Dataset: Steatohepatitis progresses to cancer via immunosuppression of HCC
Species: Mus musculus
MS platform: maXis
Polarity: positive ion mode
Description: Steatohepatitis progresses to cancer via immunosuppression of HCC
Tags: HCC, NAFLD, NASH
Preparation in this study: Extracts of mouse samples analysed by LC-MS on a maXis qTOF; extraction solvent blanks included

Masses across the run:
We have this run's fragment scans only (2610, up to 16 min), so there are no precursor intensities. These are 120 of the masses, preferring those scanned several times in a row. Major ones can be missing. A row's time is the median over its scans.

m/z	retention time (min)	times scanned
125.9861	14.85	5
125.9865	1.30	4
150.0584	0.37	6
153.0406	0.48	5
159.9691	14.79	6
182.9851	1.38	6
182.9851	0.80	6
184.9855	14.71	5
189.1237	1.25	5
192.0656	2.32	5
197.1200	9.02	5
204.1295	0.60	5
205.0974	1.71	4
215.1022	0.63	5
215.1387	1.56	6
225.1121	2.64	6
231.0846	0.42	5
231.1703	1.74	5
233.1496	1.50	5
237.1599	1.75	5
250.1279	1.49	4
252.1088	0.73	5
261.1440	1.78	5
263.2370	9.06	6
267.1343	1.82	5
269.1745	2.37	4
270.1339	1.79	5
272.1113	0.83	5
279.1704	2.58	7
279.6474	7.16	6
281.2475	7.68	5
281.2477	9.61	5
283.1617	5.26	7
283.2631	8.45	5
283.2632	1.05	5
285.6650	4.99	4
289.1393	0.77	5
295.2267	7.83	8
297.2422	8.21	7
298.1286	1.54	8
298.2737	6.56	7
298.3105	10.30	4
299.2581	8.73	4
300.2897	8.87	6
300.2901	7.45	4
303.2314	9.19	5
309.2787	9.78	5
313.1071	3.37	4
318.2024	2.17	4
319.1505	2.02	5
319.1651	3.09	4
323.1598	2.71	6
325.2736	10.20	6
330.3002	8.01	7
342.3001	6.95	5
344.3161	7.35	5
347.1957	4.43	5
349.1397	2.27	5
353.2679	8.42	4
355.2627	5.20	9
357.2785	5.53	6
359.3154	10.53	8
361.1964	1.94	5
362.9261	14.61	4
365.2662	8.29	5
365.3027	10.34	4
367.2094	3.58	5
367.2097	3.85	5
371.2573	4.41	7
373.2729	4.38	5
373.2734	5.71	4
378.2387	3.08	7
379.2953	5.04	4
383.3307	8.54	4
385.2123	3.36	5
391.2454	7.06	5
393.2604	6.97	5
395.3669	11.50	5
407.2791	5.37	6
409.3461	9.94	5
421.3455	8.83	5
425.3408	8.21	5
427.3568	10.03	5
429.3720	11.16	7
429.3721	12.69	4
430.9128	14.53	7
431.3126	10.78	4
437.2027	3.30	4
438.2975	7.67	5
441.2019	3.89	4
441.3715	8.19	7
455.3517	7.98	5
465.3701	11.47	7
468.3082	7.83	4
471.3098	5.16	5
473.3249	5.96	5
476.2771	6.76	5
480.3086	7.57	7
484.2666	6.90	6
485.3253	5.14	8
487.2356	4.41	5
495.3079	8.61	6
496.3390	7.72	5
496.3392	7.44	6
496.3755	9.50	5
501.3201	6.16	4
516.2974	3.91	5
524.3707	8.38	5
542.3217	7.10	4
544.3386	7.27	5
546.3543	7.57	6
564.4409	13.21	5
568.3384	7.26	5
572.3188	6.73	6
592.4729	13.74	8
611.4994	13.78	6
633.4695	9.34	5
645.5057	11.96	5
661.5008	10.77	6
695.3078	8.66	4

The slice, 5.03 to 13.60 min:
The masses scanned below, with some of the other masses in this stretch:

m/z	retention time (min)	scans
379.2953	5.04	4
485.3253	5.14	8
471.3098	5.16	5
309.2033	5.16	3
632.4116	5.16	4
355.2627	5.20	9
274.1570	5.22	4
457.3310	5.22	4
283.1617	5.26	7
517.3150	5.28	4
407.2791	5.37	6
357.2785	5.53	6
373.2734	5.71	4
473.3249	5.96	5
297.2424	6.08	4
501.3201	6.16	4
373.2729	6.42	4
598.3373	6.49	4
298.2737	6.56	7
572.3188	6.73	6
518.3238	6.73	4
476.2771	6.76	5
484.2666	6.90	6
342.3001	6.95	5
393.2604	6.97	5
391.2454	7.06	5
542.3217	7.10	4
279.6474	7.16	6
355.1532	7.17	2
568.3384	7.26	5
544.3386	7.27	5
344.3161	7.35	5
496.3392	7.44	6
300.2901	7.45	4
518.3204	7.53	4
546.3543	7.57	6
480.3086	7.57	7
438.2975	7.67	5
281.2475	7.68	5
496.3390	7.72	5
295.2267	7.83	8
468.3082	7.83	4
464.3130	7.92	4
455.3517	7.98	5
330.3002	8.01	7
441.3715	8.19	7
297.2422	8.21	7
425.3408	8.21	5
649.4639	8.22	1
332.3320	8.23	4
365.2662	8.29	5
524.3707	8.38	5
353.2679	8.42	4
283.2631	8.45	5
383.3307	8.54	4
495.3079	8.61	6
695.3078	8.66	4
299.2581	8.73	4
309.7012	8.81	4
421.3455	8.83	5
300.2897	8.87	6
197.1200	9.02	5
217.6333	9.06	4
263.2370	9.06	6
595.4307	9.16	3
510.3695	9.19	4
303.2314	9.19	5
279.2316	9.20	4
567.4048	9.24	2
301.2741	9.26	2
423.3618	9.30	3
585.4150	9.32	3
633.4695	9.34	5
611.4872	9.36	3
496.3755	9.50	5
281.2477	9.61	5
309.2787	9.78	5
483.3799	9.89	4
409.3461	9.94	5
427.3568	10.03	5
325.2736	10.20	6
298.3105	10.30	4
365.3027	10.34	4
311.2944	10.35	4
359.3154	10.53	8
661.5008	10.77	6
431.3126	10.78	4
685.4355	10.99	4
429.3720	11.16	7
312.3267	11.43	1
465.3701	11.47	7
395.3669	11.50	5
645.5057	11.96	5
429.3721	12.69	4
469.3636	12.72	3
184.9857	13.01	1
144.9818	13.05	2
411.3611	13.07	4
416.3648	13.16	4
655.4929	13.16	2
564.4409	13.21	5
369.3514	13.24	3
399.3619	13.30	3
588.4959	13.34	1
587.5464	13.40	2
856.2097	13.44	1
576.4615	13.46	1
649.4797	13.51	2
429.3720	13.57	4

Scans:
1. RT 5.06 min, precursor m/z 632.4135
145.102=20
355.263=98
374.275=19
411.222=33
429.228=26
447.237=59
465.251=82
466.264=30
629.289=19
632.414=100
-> Tentative composition C36H58NO8+. This scan alone may not settle the call.

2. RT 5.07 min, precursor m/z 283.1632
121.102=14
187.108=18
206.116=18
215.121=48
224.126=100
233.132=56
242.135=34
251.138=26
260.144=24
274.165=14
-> Neutral losses: CH4O to 251.138.

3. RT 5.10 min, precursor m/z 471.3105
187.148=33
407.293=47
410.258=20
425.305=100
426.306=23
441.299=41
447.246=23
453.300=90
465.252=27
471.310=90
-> Composition C29H43O5+; not identified further. This scan alone may not settle the call. Estimated probability 0.97.
Annotated peaks: 471.310 = C29H43O5+ (precursor) | 453.300 = C29H41O4+ | 441.299 = C28H41O4+ | 425.305 = C28H41O3+ | 407.293 = C28H39O2+ | 187.148 = C14H19+

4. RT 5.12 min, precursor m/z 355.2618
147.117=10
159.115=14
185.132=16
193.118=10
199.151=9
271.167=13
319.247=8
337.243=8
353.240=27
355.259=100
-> Small ions: 147.117 C11H15+.

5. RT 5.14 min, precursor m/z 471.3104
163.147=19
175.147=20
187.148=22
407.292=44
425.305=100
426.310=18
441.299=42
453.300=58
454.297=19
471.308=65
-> C29H43O5+; most likely C29H42O5 as [M+H]+. No structure assigned. Estimated probability 0.75.
Annotated peaks: 471.308 = C29H43O5+ (precursor) | 453.300 = C29H41O4+ | 441.299 = C28H41O4+ | 425.305 = C28H41O3+ | 187.148 = C14H19+ | 175.147 = C13H19+ | 163.147 = C12H19+

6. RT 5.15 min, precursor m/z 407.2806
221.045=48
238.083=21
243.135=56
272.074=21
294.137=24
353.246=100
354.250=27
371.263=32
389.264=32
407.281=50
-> Composition C24H39O5+; not identified further. This scan alone may not settle the call. Much of the strong signal is not assigned to this ion.

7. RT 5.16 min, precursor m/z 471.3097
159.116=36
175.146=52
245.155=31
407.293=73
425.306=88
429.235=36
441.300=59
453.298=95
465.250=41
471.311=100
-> Composition C29H43O5+; not identified further. This scan alone may not settle the call.

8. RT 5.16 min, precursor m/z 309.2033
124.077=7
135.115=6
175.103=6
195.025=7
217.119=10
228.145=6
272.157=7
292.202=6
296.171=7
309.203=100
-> Tentative composition C16H30NaO4+. This ion alone may not settle the call.

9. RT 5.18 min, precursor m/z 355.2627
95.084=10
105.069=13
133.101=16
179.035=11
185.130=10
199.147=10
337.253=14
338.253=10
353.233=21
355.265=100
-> Tentative composition C24H35O2+.

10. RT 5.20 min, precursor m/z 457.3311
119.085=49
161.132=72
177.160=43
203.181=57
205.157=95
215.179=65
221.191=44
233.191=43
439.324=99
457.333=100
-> Composition C29H45O4+; not identified further. This scan alone may not settle the call.

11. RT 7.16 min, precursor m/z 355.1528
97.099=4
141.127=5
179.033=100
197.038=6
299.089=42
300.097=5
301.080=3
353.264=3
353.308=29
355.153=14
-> Tentative composition C21H23O5+. Estimated probability 0.87.
Annotated peaks: 355.153 = C21H23O5+ (precursor) | 179.033 = C9H7O4+ | 141.127 = C9H17O+

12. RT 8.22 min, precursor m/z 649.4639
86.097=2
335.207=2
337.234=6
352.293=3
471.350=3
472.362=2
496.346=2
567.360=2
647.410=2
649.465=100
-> Small ions: 86.097 C5H12N+. Commonly read as 86.097 (leucine or isoleucine immonium), though other structures fit.

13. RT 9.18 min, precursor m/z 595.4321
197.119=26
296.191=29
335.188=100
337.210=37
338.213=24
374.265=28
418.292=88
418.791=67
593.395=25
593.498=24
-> Unassigned.

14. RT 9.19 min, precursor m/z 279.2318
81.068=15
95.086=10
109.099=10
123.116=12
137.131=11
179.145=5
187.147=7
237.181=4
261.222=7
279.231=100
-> Composition C18H31O2+; not identified further.

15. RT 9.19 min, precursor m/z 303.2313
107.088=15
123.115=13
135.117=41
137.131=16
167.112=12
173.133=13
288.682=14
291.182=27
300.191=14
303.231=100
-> Composition C20H31O2+; not identified further.

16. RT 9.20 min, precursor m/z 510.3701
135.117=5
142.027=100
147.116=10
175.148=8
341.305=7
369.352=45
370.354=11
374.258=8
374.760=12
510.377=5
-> [M+H]+ of C29H52NO4P; probably CC(C)CCCC(C)C1CCC2C3CC=C4CC(OP(=O)(O)OCCN)CCC4(C)C3CCC12C or a near isomer. Estimated probability 0.74. Class: Steroids and steroid derivatives.
Annotated peaks: 369.352 = C27H45+ | 175.148 = C13H19+ | 147.116 = C11H15+ | 142.027 = C2H9NO4P+ | 135.117 = C10H15+
Chance of each structure for C29H52NO4P [M+H]+: CC(C)CCCC(C)C1CCC2C3CC=C4CC(OP(=O)(O)OCCN)CCC4(C)C3CCC12C 0.34 | other 0.66

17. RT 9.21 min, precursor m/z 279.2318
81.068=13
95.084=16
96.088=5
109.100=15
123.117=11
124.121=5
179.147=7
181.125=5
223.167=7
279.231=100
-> Composition C18H31O2+; not identified further.

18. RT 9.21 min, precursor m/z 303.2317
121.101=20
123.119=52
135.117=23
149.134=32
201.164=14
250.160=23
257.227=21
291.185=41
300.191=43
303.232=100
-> Composition C20H31O2+; not identified further. Much of the strong signal is not assigned to this ion.

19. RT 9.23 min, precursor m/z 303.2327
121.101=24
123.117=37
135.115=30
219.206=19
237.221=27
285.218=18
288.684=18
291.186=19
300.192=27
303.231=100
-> Composition C20H31O2+; not identified further. This scan alone may not settle the call.

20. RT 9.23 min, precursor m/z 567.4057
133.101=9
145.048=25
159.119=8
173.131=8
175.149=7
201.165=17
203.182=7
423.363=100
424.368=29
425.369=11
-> Tentative composition C36H55O5+. This scan alone may not settle the call. Estimated probability 0.53.
Annotated peaks: 423.363 = C30H47O+ | 133.101 = C10H13+

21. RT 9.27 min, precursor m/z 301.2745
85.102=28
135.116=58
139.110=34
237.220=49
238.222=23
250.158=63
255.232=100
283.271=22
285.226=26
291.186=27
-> Composition C18H37O3+; not identified further. This scan alone may not settle the call. Much of the strong signal is not assigned to this ion.

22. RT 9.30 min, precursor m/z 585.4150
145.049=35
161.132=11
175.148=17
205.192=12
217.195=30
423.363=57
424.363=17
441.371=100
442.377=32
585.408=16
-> Tentative composition C36H57O6+.

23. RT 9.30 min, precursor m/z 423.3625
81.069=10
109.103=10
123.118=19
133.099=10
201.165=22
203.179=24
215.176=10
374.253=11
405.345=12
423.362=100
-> Unassigned.

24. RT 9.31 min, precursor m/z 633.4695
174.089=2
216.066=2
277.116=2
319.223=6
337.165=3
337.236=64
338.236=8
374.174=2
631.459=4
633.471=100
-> Tentative composition C36H66NaO7+. Estimated probability 0.60.
Annotated peaks: 633.471 = C36H66NaO7+ (precursor) | 337.236 = C18H34NaO4+

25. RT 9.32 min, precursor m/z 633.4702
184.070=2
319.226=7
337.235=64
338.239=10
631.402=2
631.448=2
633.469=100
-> Tentative composition C36H66NaO7+. This scan alone may not settle the call. Estimated probability 0.69.
Annotated peaks: 633.469 = C36H66NaO7+ (precursor) | 337.235 = C18H34NaO4+ | 319.226 = C20H31O3+

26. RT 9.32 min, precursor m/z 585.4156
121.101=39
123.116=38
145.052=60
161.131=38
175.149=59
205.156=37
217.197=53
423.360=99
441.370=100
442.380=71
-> Composition C36H57O6+; not identified further. This scan alone may not settle the call.

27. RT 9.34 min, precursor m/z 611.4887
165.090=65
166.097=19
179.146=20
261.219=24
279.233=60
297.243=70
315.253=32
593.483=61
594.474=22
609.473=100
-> Tentative composition C36H67O7+. This scan alone may not settle the call.

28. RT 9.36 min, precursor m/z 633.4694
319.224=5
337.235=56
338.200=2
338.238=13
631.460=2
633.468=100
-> Tentative composition C36H66NaO7+. Estimated probability 0.71.
Annotated peaks: 633.468 = C36H66NaO7+ (precursor) | 337.235 = C18H34NaO4+ | 319.224 = C18H32NaO3+
Chance of each structure for C36H66O7 [M+Na]+: CCCCCC=CCC(O)C(O)CCCCCCCC(=O)OC(CCCCCCCC(=O)O)C(O)CC=CCCCCC (in silico) 0.06 | CCCCCC=CCC(O)C(O)CCCCCCCC(=O)OC(CC=CCCCCC)C(O)CCCCCCCC(=O)O (in silico) 0.03 | CCCCCCC(O)CC=CCCCCCCC(O)C(=O)OC(CCCCCCC=CCC(O)CCCCCC)C(=O)O (in silico) 0.03 | other 0.88

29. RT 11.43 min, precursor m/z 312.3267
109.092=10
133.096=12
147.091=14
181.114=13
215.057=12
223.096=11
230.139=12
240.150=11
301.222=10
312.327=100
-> Tentative composition C20H42NO+. This scan alone may not settle the call.

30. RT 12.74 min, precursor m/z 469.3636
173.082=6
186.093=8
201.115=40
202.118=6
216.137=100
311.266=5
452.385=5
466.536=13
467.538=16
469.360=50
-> Small ions: 173.082 C9H9N4+. Candidate ion formulas, none certain: C26H49N2O5+ 0.09.

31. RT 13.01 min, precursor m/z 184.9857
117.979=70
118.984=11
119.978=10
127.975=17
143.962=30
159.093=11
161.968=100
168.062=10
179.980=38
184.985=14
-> Likely inorganic or metal-containing ion. Estimated probability 0.80.

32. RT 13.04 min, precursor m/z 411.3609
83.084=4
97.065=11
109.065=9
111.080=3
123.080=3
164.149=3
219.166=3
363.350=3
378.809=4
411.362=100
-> Tentative composition C29H47O+. This scan alone may not settle the call.

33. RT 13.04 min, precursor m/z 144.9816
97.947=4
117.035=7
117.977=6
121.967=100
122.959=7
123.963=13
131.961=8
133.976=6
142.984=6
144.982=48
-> Likely inorganic or metal-containing ion. Estimated probability 0.80.

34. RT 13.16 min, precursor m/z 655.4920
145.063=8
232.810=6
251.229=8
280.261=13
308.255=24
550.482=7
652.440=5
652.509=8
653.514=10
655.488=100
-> Not annotated.

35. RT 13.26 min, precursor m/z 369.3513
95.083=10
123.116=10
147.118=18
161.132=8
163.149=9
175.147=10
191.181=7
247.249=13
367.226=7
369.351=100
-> Tentative composition C27H45+.

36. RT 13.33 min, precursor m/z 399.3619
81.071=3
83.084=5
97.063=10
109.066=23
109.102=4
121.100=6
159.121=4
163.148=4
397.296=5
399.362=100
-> C28H47O+; most likely C28H46O as [M+H]+. No structure assigned.

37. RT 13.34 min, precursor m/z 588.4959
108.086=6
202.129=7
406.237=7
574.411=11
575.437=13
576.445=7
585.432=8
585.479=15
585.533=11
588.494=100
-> Composition C35H67NNaO4+; not identified further. This ion alone may not settle the call.

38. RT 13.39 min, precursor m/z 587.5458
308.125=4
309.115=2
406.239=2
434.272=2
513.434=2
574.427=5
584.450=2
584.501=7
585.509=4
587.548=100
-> Tentative composition C36H72N2NaO2+. This ion alone may not settle the call.

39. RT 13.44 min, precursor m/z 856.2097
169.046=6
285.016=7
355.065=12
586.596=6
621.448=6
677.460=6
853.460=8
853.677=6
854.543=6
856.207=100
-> Tentative composition C42H40NaO18+. The selected precursor is its M+1 isotope peak.

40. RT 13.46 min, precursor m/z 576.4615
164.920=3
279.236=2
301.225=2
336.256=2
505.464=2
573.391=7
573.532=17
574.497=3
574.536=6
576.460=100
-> Tentative composition C33H63NNaO5+. This ion alone may not settle the call.

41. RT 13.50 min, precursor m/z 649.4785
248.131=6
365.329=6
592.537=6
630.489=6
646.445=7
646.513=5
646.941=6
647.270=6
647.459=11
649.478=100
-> Tentative composition C40H66NaO5+. This ion alone may not settle the call.

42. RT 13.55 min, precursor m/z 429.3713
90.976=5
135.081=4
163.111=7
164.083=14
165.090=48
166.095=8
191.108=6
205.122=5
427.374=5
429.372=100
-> Composition C29H49O2+; not identified further. This scan alone may not settle the call. Estimated probability 0.94.
Annotated peaks: 429.372 = C29H49O2+ (precursor) | 205.122 = C13H17O2+ | 165.090 = C10H13O2+ | 164.083 = C10H12O2+• | 163.111 = C11H15O+ | 135.081 = C9H11O+

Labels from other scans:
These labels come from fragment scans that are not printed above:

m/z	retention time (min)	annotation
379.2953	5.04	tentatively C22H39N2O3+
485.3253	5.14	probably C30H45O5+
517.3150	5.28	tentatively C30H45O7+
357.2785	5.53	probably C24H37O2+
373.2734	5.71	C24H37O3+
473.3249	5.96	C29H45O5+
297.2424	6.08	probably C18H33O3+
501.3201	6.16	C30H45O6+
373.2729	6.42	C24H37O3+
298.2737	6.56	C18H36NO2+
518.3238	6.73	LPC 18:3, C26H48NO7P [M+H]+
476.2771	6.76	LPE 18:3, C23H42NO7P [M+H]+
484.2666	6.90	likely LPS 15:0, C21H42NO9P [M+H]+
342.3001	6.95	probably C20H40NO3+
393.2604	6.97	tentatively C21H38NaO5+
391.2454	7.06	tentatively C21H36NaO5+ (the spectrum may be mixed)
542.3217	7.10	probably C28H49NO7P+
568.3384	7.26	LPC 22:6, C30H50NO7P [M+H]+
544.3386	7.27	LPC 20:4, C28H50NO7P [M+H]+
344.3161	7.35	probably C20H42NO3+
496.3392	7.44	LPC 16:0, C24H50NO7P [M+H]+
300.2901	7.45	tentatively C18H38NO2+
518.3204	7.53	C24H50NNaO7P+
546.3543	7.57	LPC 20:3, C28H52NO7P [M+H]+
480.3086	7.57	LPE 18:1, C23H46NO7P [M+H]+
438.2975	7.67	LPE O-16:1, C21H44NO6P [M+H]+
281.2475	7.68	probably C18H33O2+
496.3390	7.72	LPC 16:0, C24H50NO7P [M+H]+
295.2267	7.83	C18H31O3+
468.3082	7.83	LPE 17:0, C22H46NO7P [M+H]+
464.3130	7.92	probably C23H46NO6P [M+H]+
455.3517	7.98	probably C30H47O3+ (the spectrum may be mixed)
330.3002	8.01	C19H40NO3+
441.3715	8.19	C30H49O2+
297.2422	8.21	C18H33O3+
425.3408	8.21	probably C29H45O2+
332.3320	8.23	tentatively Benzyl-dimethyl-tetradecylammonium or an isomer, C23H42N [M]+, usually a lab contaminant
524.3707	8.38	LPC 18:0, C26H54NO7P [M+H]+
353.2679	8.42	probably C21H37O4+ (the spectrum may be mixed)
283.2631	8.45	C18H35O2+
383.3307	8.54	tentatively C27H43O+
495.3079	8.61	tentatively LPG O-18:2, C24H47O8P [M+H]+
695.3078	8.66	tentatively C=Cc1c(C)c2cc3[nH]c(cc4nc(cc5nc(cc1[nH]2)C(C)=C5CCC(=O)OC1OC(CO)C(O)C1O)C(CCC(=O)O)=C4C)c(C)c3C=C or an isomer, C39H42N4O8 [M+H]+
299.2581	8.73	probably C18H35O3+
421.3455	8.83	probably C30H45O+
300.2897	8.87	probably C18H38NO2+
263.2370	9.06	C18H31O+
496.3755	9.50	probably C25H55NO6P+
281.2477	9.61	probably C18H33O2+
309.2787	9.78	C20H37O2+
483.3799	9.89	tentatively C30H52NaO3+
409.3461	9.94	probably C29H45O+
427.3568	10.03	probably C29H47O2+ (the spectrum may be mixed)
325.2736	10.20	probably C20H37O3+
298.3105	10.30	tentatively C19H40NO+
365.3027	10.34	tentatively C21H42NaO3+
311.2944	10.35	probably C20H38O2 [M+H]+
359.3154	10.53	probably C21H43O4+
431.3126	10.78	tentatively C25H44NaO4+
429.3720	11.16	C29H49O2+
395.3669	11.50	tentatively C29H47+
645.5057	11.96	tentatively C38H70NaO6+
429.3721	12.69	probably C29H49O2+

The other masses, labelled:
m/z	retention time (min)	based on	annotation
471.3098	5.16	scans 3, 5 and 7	probably C29H42O5 [M+H]+
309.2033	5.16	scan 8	tentatively C16H30NaO4+
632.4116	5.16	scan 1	tentatively C36H58NO8+
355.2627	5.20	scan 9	tentatively C24H35O2+
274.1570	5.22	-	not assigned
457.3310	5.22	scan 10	probably C29H45O4+
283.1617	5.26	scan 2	not assigned
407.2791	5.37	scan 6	probably C24H39O5+ (the spectrum may be mixed)
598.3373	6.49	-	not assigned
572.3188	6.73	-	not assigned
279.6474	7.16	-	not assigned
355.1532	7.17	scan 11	tentatively C21H23O5+
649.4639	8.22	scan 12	not assigned
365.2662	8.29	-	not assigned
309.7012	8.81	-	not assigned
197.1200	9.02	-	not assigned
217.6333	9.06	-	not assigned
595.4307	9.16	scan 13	not assigned
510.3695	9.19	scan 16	likely CC(C)CCCC(C)C1CCC2C3CC=C4CC(OP(=O)(O)OCCN)CCC4(C)C3CCC12C or an isomer, C29H52NO4P [M+H]+
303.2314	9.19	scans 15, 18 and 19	probably C20H31O2+
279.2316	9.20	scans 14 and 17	probably C18H31O2+
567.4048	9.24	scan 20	tentatively C36H55O5+
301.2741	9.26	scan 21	probably C18H37O3+ (the spectrum may be mixed)
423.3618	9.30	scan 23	not assigned
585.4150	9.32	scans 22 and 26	tentatively C36H57O6+
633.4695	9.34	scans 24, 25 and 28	tentatively C36H66NaO7+
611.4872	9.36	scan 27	tentatively C36H67O7+
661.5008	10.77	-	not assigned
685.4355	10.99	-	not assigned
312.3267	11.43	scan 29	tentatively C20H42NO+
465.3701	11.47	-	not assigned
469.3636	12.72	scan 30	not assigned
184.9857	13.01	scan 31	probably an inorganic or metal-containing ion
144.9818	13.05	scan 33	probably an inorganic or metal-containing ion
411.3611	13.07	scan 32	tentatively C29H47O+
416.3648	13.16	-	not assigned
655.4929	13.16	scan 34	not assigned
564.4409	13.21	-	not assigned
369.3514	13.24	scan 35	tentatively C27H45+
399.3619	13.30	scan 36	probably C28H46O [M+H]+
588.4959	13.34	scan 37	probably C35H67NNaO4+
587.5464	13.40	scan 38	tentatively C36H72N2NaO2+
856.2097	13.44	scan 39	perhaps an isotope peak of C42H40NaO18+
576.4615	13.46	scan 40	tentatively C33H63NNaO5+
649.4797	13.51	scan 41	tentatively C40H66NaO5+
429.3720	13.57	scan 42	probably C29H49O2+